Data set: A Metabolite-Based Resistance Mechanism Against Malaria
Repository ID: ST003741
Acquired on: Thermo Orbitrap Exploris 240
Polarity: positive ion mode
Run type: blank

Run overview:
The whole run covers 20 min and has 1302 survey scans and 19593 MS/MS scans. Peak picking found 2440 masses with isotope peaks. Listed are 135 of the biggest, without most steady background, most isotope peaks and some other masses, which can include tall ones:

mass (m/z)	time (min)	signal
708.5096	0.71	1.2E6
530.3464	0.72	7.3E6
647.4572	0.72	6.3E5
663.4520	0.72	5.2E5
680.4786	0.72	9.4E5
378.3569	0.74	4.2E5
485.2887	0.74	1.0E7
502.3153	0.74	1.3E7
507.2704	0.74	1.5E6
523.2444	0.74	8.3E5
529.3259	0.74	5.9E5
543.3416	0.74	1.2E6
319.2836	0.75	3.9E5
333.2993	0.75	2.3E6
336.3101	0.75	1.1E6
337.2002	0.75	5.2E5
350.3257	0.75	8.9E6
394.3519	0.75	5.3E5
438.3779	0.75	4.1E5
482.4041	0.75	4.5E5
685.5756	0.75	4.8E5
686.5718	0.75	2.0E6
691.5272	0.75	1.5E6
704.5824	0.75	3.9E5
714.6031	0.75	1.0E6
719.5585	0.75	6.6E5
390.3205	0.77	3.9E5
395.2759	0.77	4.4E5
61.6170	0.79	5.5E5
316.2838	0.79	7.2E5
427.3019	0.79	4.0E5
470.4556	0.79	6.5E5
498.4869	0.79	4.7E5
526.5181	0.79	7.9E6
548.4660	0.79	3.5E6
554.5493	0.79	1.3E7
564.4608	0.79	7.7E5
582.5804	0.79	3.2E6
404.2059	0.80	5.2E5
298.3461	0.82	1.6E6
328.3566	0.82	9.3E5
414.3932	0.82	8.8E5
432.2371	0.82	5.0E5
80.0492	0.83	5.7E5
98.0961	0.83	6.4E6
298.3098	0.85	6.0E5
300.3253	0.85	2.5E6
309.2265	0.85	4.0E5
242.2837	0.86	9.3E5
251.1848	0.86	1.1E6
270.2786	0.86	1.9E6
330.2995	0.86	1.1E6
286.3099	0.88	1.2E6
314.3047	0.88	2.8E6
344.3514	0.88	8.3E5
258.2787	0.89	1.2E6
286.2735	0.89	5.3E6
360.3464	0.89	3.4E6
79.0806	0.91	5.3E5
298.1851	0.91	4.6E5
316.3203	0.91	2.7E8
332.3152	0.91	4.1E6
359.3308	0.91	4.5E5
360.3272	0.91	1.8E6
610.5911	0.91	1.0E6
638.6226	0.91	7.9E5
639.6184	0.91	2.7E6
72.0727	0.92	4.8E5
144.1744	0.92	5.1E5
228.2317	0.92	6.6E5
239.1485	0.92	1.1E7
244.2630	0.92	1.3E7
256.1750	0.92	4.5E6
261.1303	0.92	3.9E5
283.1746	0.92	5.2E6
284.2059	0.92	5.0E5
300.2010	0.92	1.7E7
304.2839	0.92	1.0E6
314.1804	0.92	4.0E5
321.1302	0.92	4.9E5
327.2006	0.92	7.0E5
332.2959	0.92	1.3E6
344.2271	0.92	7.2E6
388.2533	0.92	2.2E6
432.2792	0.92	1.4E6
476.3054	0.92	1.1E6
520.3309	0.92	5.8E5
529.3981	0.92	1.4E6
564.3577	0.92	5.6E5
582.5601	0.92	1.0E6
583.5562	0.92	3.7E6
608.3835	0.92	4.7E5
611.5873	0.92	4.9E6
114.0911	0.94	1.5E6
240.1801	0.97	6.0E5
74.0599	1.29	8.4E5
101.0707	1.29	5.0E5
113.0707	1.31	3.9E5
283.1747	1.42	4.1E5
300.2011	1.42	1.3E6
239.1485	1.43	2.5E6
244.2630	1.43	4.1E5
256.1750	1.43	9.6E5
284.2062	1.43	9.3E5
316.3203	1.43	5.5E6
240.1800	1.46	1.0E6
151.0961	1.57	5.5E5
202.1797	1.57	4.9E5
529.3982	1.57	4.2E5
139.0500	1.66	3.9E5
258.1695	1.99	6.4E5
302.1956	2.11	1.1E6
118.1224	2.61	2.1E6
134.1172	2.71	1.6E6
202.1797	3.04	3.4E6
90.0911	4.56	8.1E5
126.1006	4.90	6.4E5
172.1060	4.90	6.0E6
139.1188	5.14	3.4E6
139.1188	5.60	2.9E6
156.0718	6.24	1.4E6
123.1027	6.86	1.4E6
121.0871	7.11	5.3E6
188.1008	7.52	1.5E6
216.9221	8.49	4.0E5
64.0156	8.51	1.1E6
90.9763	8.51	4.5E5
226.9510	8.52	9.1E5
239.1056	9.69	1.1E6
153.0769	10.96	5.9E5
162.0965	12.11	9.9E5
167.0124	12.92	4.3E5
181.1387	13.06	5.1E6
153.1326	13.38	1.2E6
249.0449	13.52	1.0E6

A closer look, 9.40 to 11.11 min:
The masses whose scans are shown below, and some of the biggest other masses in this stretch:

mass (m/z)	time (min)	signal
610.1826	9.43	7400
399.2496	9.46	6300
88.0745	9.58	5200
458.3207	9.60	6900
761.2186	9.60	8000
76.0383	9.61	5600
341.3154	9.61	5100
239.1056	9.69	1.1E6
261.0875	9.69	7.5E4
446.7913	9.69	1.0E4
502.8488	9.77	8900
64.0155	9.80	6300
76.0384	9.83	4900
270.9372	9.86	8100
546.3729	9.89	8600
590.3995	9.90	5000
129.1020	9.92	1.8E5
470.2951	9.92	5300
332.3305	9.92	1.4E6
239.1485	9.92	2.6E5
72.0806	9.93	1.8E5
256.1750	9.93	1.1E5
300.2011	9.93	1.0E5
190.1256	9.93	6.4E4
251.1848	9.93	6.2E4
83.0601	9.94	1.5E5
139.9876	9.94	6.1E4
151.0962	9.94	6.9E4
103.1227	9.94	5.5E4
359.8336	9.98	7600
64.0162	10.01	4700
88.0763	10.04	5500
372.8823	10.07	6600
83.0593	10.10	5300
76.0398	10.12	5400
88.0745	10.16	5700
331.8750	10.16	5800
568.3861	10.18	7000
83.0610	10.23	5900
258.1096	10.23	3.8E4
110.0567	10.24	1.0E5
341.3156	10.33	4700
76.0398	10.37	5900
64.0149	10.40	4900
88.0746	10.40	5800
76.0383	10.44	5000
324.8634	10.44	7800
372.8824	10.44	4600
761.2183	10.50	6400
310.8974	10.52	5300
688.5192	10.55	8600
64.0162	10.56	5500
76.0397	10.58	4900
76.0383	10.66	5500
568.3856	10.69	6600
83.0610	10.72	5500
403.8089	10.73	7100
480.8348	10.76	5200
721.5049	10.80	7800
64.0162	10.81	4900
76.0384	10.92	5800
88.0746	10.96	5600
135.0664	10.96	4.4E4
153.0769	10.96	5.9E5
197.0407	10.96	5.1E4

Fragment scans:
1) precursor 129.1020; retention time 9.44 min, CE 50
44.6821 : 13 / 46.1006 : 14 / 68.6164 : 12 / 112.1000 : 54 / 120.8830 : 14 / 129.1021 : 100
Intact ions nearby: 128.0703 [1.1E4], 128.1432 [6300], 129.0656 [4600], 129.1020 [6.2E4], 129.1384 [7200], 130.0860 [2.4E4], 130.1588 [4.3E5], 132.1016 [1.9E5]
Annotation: Composition C6H13N2O+; not identified further. This scan alone may not settle the call. Estimated probability 0.96.
Ranked candidates for C6H12N2O [M+H]+:
  N-(3,4,5,6-tetrahydro-2H-azepin-7-yl)hydroxylamine, ONC1=NCCCCC1, p=25%
  not listed, p=75%

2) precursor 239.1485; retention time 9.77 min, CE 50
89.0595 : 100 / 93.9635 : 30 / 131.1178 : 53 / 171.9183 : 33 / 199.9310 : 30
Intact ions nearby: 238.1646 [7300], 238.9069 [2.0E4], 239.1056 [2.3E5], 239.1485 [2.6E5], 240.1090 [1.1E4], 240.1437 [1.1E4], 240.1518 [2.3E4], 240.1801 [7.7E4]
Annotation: Best ion formula, uncertain: C10H23O6+.

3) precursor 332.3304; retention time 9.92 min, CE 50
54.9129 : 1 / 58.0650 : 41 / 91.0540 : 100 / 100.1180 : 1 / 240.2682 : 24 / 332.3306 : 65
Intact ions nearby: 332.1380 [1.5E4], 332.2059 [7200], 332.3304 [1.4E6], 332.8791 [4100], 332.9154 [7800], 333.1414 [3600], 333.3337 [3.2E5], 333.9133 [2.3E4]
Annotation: Composition C23H42N+; not identified further. Estimated probability 1.00.
Peaks:
  332.3306: precursor
  240.2682: C16H34N+ (loss of C7H8)
  91.0540: C7H7+
  58.0650: C3H8N+

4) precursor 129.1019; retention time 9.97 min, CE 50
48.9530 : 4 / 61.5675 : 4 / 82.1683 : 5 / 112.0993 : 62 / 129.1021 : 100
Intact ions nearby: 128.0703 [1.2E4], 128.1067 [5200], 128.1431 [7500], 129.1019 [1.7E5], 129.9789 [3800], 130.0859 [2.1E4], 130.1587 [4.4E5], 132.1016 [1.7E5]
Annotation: Composition C6H13N2O+; not identified further. This scan alone may not settle the call. Estimated probability 0.98.
Ranked candidates for C6H12N2O [M+H]+:
  CCC1=NCCCN1O, p=6%
  1-ethyl-3-hydroxy-2-methyl-2H-imidazole, CCN1C=CN(O)C1C, p=5%
  1-oxido-4-aza-1-azoniabicyclo[2.2.2]octane, [O-][N+]12CCN(CC1)CC2, p=5%
  CCN1CCCC1=NO (in silico), p=4%
  not listed, p=80%

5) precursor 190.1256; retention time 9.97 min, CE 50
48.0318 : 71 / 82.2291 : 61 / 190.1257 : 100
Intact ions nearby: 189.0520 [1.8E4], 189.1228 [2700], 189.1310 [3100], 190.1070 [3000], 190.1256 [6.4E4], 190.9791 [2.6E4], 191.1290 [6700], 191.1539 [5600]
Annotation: Composition C9H20NOS+; not identified further. This scan alone may not settle the call. Much of the strong signal is not assigned to this ion.

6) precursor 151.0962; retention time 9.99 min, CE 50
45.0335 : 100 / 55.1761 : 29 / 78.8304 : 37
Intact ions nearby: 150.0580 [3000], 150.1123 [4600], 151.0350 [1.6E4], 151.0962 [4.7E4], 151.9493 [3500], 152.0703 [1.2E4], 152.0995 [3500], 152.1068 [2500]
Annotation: Composition C6H15O4+; not identified further. This scan alone may not settle the call. Estimated probability 0.98.
Ranked candidates for C6H14O4 [M+H]+:
  Triethylene glycol, OCCOCCOCCO, p=23%
  2,4-dimethoxybutane-1,3-diol, COCC(O)C(CO)OC, p=3%
  not listed, p=74%
Peaks:
  45.0335: C2H5O+

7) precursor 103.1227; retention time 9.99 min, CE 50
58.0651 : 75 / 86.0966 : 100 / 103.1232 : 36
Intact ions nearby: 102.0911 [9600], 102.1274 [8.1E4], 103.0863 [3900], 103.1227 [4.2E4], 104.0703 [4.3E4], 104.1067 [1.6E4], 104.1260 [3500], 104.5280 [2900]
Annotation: C5H15N2+; most likely C5H14N2 as [M+H]+. No structure assigned. Estimated probability 0.99. Class: Organonitrogen compounds.
Ranked candidates for C5H14N2 [M+H]+:
  Dimethylaminopropylamine, CN(C)CCCN, p=33%
  N'-ethylpropane-1,3-diamine, CCNCCCN, p=4%
  not listed, p=63%
Peaks:
  103.1232: precursor
  86.0966: C5H12N+ (loss of NH3)
  58.0651: C3H8N+ (loss of C2H7N)

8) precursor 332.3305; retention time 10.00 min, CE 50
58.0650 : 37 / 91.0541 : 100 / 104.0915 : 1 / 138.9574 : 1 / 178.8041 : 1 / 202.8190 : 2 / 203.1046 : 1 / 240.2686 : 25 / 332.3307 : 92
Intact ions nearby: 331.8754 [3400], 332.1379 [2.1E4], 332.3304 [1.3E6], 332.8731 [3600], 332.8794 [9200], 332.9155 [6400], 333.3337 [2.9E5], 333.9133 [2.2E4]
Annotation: Composition C23H42N+; not identified further. Estimated probability 1.00.
Peaks:
  332.3307: precursor
  240.2686: C16H34N+ (loss of C7H8)
  91.0541: C7H7+
  58.0650: C3H8N+

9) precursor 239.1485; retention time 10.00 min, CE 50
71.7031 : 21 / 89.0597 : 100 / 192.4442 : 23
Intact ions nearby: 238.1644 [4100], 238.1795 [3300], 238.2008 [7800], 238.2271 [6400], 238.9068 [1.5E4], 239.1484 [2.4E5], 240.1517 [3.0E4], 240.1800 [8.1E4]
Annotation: Composition C10H23O6+; not identified further. This scan alone may not settle the call. Estimated probability 0.91.
Ranked candidates for C10H22O6 [M+H]+:
  pentaethylene glycol, OCCOCCOCCOCCOCCO, p=27%
  not listed, p=73%
Peaks:
  89.0597: C4H9O2+

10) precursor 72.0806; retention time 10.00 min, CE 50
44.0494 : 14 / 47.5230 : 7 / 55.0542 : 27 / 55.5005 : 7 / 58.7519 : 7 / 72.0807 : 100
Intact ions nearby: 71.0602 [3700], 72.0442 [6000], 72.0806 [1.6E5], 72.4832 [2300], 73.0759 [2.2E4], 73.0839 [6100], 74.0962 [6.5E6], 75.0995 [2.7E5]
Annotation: C4H10N+; most likely C4H9N as [M+H]+. No structure assigned. Estimated probability 0.88.
Ranked candidates for C4H9N [M+H]+:
  Pyrrolidine, C1CCNC1, p=18%
  butan-1-imine, CCCC=N, p=3%
  not listed, p=79%
Peaks:
  72.0807: precursor
  55.0542: C4H7+ (loss of NH3)
  44.0494: C2H6N+ (loss of C2H4)

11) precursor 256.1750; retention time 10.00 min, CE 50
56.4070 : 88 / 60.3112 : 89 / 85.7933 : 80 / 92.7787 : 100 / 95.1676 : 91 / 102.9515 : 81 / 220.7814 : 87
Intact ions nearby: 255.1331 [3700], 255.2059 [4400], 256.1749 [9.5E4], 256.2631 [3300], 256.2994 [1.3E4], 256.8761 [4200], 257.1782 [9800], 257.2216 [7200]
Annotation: Best ion formula, uncertain: C10H26NO6+. This ion alone may not settle the call. Much of the strong signal is not assigned to this ion.

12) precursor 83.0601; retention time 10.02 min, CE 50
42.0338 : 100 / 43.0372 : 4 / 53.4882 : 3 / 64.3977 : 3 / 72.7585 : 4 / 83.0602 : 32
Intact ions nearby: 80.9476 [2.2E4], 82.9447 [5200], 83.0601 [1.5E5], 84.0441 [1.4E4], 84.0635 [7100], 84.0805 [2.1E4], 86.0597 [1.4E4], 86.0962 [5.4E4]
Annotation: Composition C4H7N2+; not identified further. This scan alone may not settle the call. Estimated probability 0.98.
Peaks:
  83.0602: precursor
  42.0338: C2H4N+ (loss of C2H3N)

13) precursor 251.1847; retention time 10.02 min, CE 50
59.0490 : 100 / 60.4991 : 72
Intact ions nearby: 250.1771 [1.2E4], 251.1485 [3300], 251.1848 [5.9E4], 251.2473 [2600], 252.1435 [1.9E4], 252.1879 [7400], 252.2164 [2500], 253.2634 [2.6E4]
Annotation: Best ion formula, uncertain: C12H27O5+. This scan alone may not settle the call. Estimated probability 0.90.
Ranked candidates for C12H26O5 [M+H]+:
  Tetrapropylene glycol, CC(O)COC(C)COC(C)COC(C)CO, p=21%
  not listed, p=79%
Peaks:
  59.0490: C3H7O+

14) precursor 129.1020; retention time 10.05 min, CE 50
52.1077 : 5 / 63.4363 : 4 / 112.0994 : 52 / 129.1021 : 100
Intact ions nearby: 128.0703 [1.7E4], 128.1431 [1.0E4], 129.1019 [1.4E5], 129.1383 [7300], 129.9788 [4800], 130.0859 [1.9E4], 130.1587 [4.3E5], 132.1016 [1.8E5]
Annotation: Composition C6H13N2O+; not identified further. This scan alone may not settle the call. Estimated probability 0.96.

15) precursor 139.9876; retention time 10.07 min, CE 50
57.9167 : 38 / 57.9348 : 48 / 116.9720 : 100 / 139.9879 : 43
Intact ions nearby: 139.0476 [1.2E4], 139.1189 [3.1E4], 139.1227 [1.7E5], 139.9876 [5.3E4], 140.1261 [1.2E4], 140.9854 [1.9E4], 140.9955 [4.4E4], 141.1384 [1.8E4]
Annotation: Reads as inorganic or metal-containing ion. This scan alone may not settle the call. Estimated probability 0.78.

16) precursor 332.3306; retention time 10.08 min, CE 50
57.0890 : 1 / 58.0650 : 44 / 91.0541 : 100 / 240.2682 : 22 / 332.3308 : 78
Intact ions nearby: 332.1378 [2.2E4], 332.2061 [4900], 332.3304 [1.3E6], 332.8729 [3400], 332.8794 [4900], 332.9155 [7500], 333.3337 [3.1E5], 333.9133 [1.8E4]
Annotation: [M]+ of C23H42N: Benzyl-dimethyl-tetradecylammonium, CCCCCCCCCCCCCC[N+](C)(C)Cc1ccccc1, or an isomer much like it. Estimated probability 0.96.
Peaks:
  332.3308: precursor
  240.2682: C16H34N+ (loss of C7H8)
  91.0541: C7H7+
  58.0650: C3H8N+

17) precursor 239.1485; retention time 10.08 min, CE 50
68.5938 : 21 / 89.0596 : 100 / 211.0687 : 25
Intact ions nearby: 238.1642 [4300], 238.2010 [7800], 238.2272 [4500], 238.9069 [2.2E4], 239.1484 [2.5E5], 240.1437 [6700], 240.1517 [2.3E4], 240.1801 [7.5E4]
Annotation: Composition C10H23O6+; not identified further. This scan alone may not settle the call. Estimated probability 0.92.
Ranked candidates for C10H22O6 [M+H]+:
  pentaethylene glycol, OCCOCCOCCOCCOCCO, p=29%
  not listed, p=71%
Peaks:
  89.0596: C4H9O2+

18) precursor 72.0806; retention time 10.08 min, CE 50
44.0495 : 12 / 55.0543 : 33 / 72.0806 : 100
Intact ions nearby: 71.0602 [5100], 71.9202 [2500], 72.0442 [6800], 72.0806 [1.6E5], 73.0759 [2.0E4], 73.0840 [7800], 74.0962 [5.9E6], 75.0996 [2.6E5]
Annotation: C4H10N+; most likely C4H9N as [M+H]+. No structure assigned. Estimated probability 0.88.
Ranked candidates:
  Pyrrolidine, C1CCNC1 as [M+H]+, p=22%
  1-aminobutan-2-ol, CCC(O)CN as [M+H-H2O]+, p=3%
  not listed, p=75%
Peaks:
  72.0806: precursor
  55.0543: C4H7+ (loss of NH3)
  44.0495: C2H6N+ (loss of C2H4)

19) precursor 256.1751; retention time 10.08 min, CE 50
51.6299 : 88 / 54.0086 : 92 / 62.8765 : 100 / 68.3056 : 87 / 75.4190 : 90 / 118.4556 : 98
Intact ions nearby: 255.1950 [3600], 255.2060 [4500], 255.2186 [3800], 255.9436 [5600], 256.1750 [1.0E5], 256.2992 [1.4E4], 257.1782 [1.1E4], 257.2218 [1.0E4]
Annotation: Best ion formula, uncertain: C10H26NO6+. This ion alone may not settle the call. Much of the strong signal is not assigned to this ion.

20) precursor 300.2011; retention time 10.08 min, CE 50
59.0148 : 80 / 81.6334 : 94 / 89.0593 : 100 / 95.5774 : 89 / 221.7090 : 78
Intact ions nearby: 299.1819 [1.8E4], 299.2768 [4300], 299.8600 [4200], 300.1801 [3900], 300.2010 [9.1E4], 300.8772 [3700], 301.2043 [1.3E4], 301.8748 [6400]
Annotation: Best ion formula, uncertain: C12H30NO7+. This ion alone may not settle the call. Much of the strong signal is not assigned to this ion.

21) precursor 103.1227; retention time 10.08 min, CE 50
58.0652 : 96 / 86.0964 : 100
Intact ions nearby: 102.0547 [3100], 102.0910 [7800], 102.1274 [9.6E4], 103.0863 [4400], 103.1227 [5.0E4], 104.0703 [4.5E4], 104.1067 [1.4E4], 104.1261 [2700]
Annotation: C5H15N2+; most likely C5H14N2 as [M+H]+. No structure assigned. Estimated probability 0.99. Class: Organonitrogen compounds.
Ranked candidates for C5H14N2 [M+H]+:
  Dimethylaminopropylamine, CN(C)CCCN, p=43%
  N'-ethylpropane-1,3-diamine, CCNCCCN, p=5%
  not listed, p=52%
Peaks:
  86.0964: C5H12N+ (loss of NH3)
  58.0652: C3H8N+ (loss of C2H7N)

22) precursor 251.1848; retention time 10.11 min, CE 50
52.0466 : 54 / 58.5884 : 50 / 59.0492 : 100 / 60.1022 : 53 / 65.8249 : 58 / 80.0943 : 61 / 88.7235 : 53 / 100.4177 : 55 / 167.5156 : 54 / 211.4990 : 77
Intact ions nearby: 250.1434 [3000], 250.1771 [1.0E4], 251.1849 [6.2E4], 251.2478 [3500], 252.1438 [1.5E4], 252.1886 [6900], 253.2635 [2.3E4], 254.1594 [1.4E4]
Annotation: Best ion formula, uncertain: C12H27O5+. Much of the strong signal is not assigned to this ion.

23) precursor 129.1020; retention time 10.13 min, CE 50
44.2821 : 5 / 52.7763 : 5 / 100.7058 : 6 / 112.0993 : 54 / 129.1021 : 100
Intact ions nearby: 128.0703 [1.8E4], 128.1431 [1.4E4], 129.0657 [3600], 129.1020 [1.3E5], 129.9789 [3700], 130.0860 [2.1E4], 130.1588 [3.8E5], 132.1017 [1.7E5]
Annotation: Composition C6H13N2O+; not identified further. This scan alone may not settle the call. Estimated probability 0.96.
Ranked candidates for C6H12N2O [M+H]+:
  N-(3,4,5,6-tetrahydro-2H-azepin-7-yl)hydroxylamine, ONC1=NCCCCC1, p=24%
  not listed, p=76%

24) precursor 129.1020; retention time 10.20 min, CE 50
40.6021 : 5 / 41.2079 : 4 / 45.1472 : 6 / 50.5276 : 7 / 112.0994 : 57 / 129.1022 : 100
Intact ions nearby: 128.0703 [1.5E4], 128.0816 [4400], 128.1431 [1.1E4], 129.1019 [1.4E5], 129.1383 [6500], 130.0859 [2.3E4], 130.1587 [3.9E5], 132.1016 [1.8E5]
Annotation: Composition C6H13N2O+; not identified further. This scan alone may not settle the call. Estimated probability 0.98.
Ranked candidates for C6H12N2O [M+H]+:
  CCC1=NCCCN1O, p=6%
  1-ethyl-3-hydroxy-2-methyl-2H-imidazole, CCN1C=CN(O)C1C, p=5%
  1-oxido-4-aza-1-azoniabicyclo[2.2.2]octane, [O-][N+]12CCN(CC1)CC2, p=5%
  CCN1CCCC1=NO (in silico), p=4%
  not listed, p=80%

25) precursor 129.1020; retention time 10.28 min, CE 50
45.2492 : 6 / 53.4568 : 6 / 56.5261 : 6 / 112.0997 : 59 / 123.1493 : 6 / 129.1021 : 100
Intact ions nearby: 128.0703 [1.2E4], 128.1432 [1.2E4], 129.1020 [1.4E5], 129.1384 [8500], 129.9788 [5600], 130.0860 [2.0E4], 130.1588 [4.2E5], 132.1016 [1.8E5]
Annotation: Composition C6H13N2O+; not identified further. This scan alone may not settle the call. Estimated probability 0.97.
Ranked candidates for C6H12N2O [M+H]+:
  1-oxido-4-aza-1-azoniabicyclo[2.2.2]octane, [O-][N+]12CCN(CC1)CC2, p=22%
  CC1=[N+]([O-])CCCN1C (in silico), p=4%
  not listed, p=74%

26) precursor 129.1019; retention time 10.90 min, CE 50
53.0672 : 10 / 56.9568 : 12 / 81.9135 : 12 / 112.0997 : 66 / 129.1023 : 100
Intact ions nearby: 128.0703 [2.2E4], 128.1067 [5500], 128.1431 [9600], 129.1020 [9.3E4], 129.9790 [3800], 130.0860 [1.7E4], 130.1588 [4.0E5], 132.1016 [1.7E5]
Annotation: Best ion formula, uncertain: C6H13N2O+. Estimated probability 0.84.

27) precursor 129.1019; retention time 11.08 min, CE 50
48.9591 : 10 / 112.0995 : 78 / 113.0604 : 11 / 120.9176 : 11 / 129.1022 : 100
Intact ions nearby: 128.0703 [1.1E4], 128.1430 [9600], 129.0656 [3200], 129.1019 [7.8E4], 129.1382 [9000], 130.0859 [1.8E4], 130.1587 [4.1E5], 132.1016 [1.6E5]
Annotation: Best ion formula, uncertain: C6H13N2O+. Estimated probability 0.90.

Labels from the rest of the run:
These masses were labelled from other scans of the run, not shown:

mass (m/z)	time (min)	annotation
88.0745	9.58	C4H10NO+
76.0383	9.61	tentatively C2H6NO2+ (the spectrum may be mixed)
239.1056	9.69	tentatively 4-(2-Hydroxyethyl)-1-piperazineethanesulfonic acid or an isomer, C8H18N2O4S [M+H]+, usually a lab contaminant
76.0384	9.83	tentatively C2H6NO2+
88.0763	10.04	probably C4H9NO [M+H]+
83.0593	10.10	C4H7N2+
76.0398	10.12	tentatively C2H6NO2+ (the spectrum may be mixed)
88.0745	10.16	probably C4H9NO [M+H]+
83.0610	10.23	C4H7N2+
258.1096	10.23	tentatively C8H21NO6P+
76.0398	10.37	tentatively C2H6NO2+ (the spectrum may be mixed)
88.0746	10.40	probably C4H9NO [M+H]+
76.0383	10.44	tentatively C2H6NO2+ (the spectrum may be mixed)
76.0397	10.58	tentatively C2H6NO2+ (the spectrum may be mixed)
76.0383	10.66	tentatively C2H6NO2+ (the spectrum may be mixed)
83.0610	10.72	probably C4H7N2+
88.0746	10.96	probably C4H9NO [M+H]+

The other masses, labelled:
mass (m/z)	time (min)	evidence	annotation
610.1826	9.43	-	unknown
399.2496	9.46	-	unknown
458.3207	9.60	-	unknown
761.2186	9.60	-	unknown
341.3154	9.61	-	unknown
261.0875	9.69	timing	probably [M+Na]+ of the molecule that gives 239.1056 (C8H18N2O4S), usually a lab contaminant
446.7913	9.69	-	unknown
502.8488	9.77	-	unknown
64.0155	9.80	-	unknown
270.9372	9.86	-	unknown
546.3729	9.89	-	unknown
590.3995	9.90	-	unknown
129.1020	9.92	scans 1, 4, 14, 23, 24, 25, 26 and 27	probably C6H13N2O+
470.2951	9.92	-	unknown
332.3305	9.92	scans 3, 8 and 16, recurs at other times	Benzyl-dimethyl-tetradecylammonium or an isomer, C23H42N [M]+, usually a lab contaminant (perhaps background, or a peak's tail)
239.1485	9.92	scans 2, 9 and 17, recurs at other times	tentatively C10H23O6+ (perhaps background, or a peak's tail)
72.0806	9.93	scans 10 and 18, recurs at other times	probably C4H9N [M+H]+ (perhaps background, or a peak's tail)
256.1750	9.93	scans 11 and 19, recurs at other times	tentatively C10H26NO6+ (the spectrum may be mixed) (perhaps background, or a peak's tail)
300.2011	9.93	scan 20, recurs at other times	tentatively C12H30NO7+ (the spectrum may be mixed) (perhaps background, or a peak's tail)
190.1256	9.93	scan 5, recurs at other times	probably C9H20NOS+ (the spectrum may be mixed) (perhaps background, or a peak's tail)
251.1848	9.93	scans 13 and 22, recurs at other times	tentatively C12H27O5+ (perhaps background, or a peak's tail)
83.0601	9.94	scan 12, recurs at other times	probably C4H7N2+ (perhaps background, or a peak's tail)
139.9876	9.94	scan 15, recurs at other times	probably an inorganic or metal-containing ion (perhaps background, or a peak's tail)
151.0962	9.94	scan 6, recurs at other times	probably C6H15O4+ (perhaps background, or a peak's tail)
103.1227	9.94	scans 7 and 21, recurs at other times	probably C5H14N2 [M+H]+ (perhaps background, or a peak's tail)
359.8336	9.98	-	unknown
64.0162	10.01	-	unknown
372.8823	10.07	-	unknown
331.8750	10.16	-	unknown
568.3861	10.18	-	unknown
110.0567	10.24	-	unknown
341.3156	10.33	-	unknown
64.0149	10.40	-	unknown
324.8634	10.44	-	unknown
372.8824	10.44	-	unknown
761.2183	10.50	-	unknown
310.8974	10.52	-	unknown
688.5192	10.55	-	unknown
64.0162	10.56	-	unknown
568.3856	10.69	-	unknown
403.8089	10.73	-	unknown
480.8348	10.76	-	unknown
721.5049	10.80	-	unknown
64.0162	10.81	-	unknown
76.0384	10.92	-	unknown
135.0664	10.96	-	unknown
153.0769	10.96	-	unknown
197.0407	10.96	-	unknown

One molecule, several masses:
- At 9.69 min, 2 masses probably come from one molecule, tentatively 4-(2-Hydroxyethyl)-1-piperazineethanesulfonic acid or an isomer (C8H18N2O4S), usually a lab contaminant: 239.1056 [M+H]+ and 261.0875 [M+Na]+.